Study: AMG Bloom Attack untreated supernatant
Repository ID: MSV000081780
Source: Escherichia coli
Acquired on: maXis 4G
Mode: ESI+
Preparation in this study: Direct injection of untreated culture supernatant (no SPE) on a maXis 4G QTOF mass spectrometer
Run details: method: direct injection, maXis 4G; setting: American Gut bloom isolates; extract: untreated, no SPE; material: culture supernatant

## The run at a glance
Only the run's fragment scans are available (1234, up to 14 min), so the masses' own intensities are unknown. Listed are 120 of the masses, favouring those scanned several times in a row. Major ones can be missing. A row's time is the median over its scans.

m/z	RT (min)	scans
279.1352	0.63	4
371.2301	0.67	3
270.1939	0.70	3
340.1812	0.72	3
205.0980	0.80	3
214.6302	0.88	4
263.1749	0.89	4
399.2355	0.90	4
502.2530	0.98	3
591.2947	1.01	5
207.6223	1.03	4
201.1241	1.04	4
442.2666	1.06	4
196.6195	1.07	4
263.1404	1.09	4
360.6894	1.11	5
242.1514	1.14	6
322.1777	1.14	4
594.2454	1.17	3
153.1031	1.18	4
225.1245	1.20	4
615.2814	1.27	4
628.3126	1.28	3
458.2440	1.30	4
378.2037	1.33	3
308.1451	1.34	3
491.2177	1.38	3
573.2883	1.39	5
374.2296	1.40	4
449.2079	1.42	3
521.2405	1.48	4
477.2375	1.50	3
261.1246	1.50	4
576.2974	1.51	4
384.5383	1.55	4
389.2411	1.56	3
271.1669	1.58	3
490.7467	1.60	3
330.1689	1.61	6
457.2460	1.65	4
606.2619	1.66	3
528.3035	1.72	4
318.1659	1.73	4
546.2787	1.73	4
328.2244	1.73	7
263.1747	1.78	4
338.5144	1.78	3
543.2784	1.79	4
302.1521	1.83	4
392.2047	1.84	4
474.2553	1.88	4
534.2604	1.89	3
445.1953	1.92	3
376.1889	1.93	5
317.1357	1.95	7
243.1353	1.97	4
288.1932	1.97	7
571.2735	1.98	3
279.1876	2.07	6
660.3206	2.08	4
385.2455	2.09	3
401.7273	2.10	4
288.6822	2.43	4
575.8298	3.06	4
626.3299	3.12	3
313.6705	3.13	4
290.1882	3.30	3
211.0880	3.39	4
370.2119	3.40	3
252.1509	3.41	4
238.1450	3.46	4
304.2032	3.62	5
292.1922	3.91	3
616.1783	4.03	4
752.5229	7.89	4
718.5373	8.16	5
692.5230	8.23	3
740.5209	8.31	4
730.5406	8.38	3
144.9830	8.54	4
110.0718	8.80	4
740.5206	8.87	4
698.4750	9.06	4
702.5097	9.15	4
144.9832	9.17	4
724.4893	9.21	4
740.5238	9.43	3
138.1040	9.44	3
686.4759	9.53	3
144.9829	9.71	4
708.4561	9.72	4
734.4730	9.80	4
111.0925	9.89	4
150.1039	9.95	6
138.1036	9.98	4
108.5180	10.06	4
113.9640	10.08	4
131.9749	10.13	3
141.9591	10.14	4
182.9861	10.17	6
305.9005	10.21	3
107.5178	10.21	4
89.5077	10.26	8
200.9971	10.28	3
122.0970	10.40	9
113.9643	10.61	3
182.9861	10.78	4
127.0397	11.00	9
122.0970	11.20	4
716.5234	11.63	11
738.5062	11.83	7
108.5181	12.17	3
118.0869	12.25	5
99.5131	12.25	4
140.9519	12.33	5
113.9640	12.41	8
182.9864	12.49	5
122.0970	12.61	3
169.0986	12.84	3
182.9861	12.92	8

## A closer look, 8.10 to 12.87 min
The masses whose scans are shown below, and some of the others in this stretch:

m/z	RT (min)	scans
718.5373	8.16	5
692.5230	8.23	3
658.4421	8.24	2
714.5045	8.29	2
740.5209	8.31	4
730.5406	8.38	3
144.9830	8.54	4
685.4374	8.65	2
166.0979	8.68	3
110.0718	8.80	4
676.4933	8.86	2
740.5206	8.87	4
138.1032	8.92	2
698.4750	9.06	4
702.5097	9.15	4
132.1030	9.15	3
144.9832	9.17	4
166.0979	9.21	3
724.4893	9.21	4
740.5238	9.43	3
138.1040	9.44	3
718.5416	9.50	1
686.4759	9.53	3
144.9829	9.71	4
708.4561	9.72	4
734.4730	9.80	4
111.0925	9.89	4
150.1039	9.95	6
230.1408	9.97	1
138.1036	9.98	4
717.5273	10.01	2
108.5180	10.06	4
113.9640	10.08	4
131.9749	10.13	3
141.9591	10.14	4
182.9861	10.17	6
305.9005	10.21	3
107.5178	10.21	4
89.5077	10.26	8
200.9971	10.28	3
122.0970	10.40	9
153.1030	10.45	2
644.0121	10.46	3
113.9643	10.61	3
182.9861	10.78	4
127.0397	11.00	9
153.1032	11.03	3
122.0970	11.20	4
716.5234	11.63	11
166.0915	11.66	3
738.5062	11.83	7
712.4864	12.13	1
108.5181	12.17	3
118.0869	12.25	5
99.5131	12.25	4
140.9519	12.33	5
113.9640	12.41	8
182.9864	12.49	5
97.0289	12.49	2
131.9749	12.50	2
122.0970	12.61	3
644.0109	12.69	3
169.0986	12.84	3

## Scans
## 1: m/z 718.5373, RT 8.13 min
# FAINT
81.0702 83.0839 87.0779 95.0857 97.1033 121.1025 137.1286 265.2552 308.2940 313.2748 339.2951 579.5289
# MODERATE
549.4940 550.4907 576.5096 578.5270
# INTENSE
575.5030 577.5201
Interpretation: PE 34:1, C39H76NO8P, [M+H]+; phosphatidylethanolamine by its class-specific fragments.
Fragment ions: 81.0702 C6H9+; 121.1025 C9H13+; 308.2940 C20H38NO+; 313.2748 C19H37O3+; 549.4940 C38H63NO+•; 575.5030 C37H67O4+; 576.5096 C33H71NO4P+; 577.5201 C37H69O4+; 578.5270 C33H73NO4P+

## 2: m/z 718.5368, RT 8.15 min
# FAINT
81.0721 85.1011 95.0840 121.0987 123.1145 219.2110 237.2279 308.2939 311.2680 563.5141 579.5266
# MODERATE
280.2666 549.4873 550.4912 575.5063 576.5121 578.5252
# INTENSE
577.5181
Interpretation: phosphatidylethanolamine; PE 34:1; C39H76NO8P; [M+H]+. Only the total of carbons and double bonds is known.
Fragment ions: 85.1011 C6H13+; 219.2110 C16H27+; 308.2939 C20H38NO+; 549.4873 C35H65O4+; 563.5141 C33H72O4P+; 575.5063 C37H67O4+; 576.5121 C33H71NO4P+; 577.5181 C37H69O4+; 578.5252 C33H73NO4P+

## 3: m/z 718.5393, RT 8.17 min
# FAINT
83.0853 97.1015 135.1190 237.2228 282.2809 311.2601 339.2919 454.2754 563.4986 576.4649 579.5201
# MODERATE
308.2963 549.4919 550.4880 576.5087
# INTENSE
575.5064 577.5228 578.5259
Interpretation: Level 3: PE 34:1 | C39H76NO8P | [M+H]+.
Fragment ions: 97.1015 C7H13+; 282.2809 C18H36NO+; 308.2963 C20H38NO+; 311.2601 C19H35O3+; 339.2919 C21H39O3+; 575.5064 C37H67O4+; 577.5228 C37H69O4+; 578.5259 C33H73NO4P+

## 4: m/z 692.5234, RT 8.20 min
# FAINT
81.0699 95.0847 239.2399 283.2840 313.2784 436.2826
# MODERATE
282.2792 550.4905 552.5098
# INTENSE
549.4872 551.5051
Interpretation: Fragments are those of a phosphatidylethanolamine. Mass fits PE 32:0, C37H74NO8P, as [M+H]+.
Fragment ions: 95.0847 C7H11+; 282.2792 C18H36NO+; 549.4872 C35H65O4+; 551.5051 C35H67O4+

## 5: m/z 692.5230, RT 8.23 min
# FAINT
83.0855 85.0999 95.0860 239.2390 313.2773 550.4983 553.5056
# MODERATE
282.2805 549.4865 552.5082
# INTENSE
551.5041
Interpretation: Level 3: PE 32:0 | C37H74NO8P | [M+H]+. Sum composition; the individual chains are not resolved.
Fragment ions: 95.0860 C7H11+; 239.2390 C16H31O+; 282.2805 C18H36NO+; 549.4865 C35H65O4+; 550.4983 C31H69NO4P+; 551.5041 C35H67O4+

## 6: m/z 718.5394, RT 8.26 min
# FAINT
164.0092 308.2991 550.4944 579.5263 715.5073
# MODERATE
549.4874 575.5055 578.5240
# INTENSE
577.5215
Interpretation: [M+H]+ of PE 34:1, C39H76NO8P (rule-based lipid annotation).
Fragment ions: 549.4874 C35H65O4+; 575.5055 C37H67O4+; 577.5215 C37H69O4+

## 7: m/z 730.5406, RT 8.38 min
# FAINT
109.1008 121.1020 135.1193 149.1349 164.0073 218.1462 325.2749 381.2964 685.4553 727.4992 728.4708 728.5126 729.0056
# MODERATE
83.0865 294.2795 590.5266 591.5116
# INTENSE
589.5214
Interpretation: phosphatidylethanolamine; PE 35:2; C40H76NO8P; [M+H]+. Only the total of carbons and double bonds is known.
Fragment ions: 83.0865 C6H11+; 109.1008 C8H13+; 121.1020 C9H13+; 294.2795 C19H36NO+; 589.5214 C38H69O4+; 591.5116 C34H72O5P+

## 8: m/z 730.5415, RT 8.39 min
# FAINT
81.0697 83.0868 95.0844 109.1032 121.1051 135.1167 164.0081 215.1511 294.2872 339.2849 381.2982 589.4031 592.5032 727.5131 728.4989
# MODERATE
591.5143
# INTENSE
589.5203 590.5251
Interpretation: Level 3: PE 35:2 | C40H76NO8P | [M+H]+. Sum composition; the individual chains are not resolved.
Fragment ions: 81.0697 C6H9+; 589.5203 C38H69O4+; 590.5251 C34H73NO4P+; 591.5143 C34H72O5P+

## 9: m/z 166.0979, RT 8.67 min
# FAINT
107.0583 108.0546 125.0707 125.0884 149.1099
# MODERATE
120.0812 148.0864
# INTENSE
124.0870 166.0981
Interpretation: Likely formula C8H11N3O ([M+H]+, ion C8H12N3O+). Estimated probability 0.95.
Fragment ions: 124.0870 C6H10N3+ (C2H2O lost); 125.0707 C6H9N2O+ (C2H3N lost); 148.0864 C8H10N3+ (H2O lost); 166.0981 C8H12N3O+ precursor
Ranked candidates for C8H11N3O [M+H]+: N-(4,6-dimethylpyrimidin-2-yl)acetamide, CC(=O)Nc1nc(C)cc(C)n1 0.05; N-(2,5-dimethylpyrimidin-4-yl)acetamide, CC(=O)Nc1nc(C)ncc1C (in silico) 0.05; other 0.90

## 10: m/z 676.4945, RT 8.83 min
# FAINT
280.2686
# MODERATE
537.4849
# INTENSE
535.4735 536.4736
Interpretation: Fragments are those of a phosphatidylethanolamine. Mass fits PE 31:1, C36H70NO8P, as [M+H]+. Sum composition; the individual chains are not resolved.
Fragment ions: 535.4735 C34H63O4+

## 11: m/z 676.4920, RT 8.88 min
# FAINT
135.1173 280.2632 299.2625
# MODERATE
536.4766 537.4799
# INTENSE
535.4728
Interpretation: Fragments are those of a phosphatidylethanolamine. Mass fits PE 31:1, C36H70NO8P, as [M+H]+.
Fragment ions: 280.2632 C18H34NO+; 535.4728 C34H63O4+

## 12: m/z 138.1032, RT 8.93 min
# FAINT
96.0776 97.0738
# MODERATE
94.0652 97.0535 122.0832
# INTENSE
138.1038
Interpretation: The ion is C7H12N3+. Estimated probability 0.96.
Fragment ions: 94.0652 C6H8N+ (CH4N2 lost); 122.0832 C7H10N2+•; 138.1038 C7H12N3+ precursor

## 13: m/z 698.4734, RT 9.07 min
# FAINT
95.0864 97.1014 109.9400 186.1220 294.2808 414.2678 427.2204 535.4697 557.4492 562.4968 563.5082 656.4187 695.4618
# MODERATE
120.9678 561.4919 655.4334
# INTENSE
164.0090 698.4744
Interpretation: Likely formula C36H70NO8P ([M+Na]+, ion C36H70NNaO8P+). Estimated probability 0.88. Likely class: Glycerophospholipids.
Fragment ions: 95.0864 C7H11+; 97.1014 C7H13+; 120.9678 C2H2O4P+; 164.0090 C2H8NNaO4P+; 294.2808 C19H36NO+; 427.2204 C20H37NaO6P+; 535.4697 C32H64NaO4+; 655.4334 C34H65NaO8P+ (C2H5N lost); 698.4744 C36H70NNaO8P+ precursor

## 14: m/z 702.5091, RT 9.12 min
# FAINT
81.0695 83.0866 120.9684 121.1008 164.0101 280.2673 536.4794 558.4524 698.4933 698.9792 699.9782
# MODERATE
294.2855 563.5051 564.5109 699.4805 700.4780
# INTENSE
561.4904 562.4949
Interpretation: phosphatidylethanolamine; PE 33:2; C38H72NO8P; [M+H]+.
Fragment ions: 83.0866 C6H11+; 120.9684 C2H2O4P+; 121.1008 C9H13+; 164.0101 C4H7NO4P+; 536.4794 C30H67NO4P+; 558.4524 C35H60NO4+; 561.4904 C36H65O4+; 562.4949 C32H69NO4P+; 563.5051 C36H67O4+

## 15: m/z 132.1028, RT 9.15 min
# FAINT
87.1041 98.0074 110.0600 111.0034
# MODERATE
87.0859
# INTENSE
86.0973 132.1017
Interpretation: Likely formula C6H13NO2 ([M+H]+, ion C6H14NO2+). Estimated probability 0.97. Likely class: Carboxylic acids and derivatives.
Fragment ions: 86.0973 C5H12N+ (CH2O2 lost); 132.1017 C6H14NO2+ precursor
Ranked candidates for C6H13NO2 [M+H]+: Leucine, CC(C)CC(N)C(=O)O 0.34; Isoleucine, CCC(C)C(N)C(=O)O 0.04; other 0.62

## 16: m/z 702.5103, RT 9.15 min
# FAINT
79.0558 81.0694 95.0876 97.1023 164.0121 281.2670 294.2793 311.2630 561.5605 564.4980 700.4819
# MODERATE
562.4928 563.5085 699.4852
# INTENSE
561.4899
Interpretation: [M+H]+ of PE 33:2, C38H72NO8P (rule-based lipid annotation).
Fragment ions: 81.0694 C6H9+; 97.1023 C7H13+; 164.0121 C4H7NO4P+; 294.2793 C19H36NO+; 561.4899 C36H65O4+; 563.5085 C36H67O4+

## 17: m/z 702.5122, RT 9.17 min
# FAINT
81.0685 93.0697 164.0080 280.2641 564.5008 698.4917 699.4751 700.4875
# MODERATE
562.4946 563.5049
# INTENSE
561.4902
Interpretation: Fragments are those of a phosphatidylethanolamine. Mass fits PE 33:2, C38H72NO8P, as [M+H]+. Sum composition; the individual chains are not resolved.
Fragment ions: 561.4902 C36H65O4+; 563.5049 C36H67O4+

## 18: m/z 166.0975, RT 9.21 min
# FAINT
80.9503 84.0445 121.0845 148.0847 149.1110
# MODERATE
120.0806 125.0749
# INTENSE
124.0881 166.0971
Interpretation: Likely formula C8H11N3O ([M+H]+, ion C8H12N3O+). Estimated probability 0.95.
Fragment ions: 84.0445 C4H6NO+ (C4H6N2 lost); 124.0881 C6H10N3+ (C2H2O lost); 166.0971 C8H12N3O+ precursor
Ranked candidates for C8H11N3O [M+H]+: N-(2,5-dimethylpyrimidin-4-yl)acetamide, CC(=O)Nc1nc(C)ncc1C (in silico) 0.08; N-(4,6-dimethylpyrimidin-2-yl)acetamide, CC(=O)Nc1nc(C)cc(C)n1 0.03; other 0.89

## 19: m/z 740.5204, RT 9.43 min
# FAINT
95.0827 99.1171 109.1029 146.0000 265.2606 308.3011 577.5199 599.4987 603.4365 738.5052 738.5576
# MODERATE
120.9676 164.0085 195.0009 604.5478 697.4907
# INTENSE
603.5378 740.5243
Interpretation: Likely the lipid PE 34:1 (C39H76NO8P, [M+Na]+). Estimated probability 0.75.
Fragment ions: 99.1171 C7H15+; 146.0000 C4H5NO3P+; 164.0085 C2H8NNaO4P+; 599.4987 C37H68NaO4+; 604.5478 C35H75NO4P+; 740.5243 C39H76NNaO8P+ precursor

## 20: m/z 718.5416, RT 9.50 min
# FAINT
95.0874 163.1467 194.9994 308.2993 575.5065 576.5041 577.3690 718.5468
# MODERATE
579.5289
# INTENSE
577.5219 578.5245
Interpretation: Appears at about the same time as scan 19, and together they fit one molecule, C39H76NO8P, as [M+Na]+ there and [M+H]+ here. Fragments are those of a phosphatidylethanolamine. Mass fits PE 34:1, C39H76NO8P, as [M+H]+.
Fragment ions: 575.5065 C37H67O4+; 577.5219 C37H69O4+; 718.5468 C39H77NO8P+ precursor

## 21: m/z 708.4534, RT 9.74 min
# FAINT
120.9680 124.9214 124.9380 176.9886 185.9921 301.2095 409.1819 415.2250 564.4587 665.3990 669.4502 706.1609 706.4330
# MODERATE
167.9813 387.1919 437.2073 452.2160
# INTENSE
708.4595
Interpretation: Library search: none. No confident formula.

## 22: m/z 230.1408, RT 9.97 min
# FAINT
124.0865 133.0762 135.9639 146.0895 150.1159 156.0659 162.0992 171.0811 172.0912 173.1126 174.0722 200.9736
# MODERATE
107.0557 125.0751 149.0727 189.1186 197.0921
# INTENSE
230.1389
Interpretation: Ion formula probably C12H16N5+. Another ion of the same compound would help confirm this.

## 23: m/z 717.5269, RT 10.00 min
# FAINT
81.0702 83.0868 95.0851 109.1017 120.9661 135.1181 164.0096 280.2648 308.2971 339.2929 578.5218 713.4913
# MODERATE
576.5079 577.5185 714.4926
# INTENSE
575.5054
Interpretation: Ion formula probably C39H75NO8P+. What was isolated is the M+1 isotope of that ion. Estimated probability 0.70.

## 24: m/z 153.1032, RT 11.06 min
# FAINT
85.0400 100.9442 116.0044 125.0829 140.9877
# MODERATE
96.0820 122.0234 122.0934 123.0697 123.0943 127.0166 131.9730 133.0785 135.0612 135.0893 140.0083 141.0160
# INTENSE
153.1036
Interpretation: Ion formula probably C8H13N2O+. This scan alone may not settle the call.

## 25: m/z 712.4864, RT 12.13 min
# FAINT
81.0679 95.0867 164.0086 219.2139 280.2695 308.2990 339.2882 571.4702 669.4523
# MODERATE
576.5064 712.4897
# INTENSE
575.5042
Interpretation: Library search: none. Candidate ion formulas, none certain: C37H72NNaO8P+, score 0.19.

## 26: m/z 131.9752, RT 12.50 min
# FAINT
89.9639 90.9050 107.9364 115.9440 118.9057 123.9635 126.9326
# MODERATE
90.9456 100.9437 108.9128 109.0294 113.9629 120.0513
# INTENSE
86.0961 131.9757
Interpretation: Reads as iron adduct ion (FeC2H6NO2+). This scan alone may not settle the call. Estimated probability 0.93.

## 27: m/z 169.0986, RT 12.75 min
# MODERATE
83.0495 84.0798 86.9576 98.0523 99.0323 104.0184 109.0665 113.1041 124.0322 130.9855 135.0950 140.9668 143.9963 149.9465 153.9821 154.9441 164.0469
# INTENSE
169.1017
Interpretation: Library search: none. No confident formula.

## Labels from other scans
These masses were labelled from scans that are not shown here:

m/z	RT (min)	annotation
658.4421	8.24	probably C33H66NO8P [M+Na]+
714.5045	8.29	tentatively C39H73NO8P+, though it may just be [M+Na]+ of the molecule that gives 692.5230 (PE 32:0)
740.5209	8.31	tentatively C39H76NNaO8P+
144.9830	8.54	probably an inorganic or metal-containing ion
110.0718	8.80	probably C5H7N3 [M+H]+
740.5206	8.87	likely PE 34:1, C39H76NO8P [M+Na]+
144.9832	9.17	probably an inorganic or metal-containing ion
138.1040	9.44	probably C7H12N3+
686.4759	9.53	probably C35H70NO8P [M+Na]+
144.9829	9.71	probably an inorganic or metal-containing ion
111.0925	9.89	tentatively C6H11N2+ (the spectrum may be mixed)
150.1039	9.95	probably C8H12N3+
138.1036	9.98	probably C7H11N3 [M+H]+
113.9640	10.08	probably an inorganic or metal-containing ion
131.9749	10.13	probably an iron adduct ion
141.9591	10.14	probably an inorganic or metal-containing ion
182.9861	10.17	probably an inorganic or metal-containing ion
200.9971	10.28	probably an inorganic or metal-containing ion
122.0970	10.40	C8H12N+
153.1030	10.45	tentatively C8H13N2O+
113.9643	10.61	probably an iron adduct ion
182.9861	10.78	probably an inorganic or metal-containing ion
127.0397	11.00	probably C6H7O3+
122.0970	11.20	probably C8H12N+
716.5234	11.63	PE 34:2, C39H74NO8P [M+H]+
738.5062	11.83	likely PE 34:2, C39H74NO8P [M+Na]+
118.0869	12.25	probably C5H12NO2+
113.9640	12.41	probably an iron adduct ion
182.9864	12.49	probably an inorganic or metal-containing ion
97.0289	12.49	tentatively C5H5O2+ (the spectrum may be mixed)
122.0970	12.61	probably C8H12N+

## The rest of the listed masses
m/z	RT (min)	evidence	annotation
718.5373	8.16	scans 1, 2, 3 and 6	PE 34:1, C39H76NO8P [M+H]+
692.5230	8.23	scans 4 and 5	PE 32:0, C37H74NO8P [M+H]+
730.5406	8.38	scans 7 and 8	PE 35:2, C40H76NO8P [M+H]+
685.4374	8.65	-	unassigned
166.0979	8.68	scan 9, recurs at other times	probably C8H11N3O [M+H]+ (perhaps background, or a peak's tail)
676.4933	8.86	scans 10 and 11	PE 31:1, C36H70NO8P [M+H]+
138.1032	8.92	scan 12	C7H12N3+
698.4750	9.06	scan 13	probably C36H70NO8P [M+Na]+
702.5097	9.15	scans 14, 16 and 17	PE 33:2, C38H72NO8P [M+H]+
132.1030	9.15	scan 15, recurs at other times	probably C6H13NO2 [M+H]+ (perhaps background, or a peak's tail)
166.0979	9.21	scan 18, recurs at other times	probably C8H11N3O [M+H]+ (perhaps background, or a peak's tail)
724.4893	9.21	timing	probably [M+Na]+ of the molecule that gives 702.5097 (PE 33:2)
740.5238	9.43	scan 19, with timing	probably [M+Na]+ of the molecule that gives 718.5416 (PE 34:1)
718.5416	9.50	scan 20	PE 34:1, C39H76NO8P [M+H]+
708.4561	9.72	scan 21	unassigned
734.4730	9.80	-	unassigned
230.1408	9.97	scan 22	tentatively C12H16N5+
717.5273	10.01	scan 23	perhaps an isotope peak of C39H75NO8P+
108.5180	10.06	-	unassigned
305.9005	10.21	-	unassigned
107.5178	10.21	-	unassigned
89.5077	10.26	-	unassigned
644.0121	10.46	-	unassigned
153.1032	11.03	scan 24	tentatively C8H13N2O+
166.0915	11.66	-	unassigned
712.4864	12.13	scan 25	unassigned
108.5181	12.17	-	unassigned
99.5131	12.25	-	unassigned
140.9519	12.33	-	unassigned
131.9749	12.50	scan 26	probably an iron adduct ion
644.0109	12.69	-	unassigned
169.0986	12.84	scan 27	unassigned

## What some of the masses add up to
- At 9.15 min, 2 masses probably come from one molecule, PE 33:2 (C38H72NO8P): 702.5097 [M+H]+ and 724.4893 [M+Na]+.
- At 9.50 min, 2 masses probably come from one molecule, PE 34:1 (C39H76NO8P): 718.5416 [M+H]+ and 740.5238 [M+Na]+.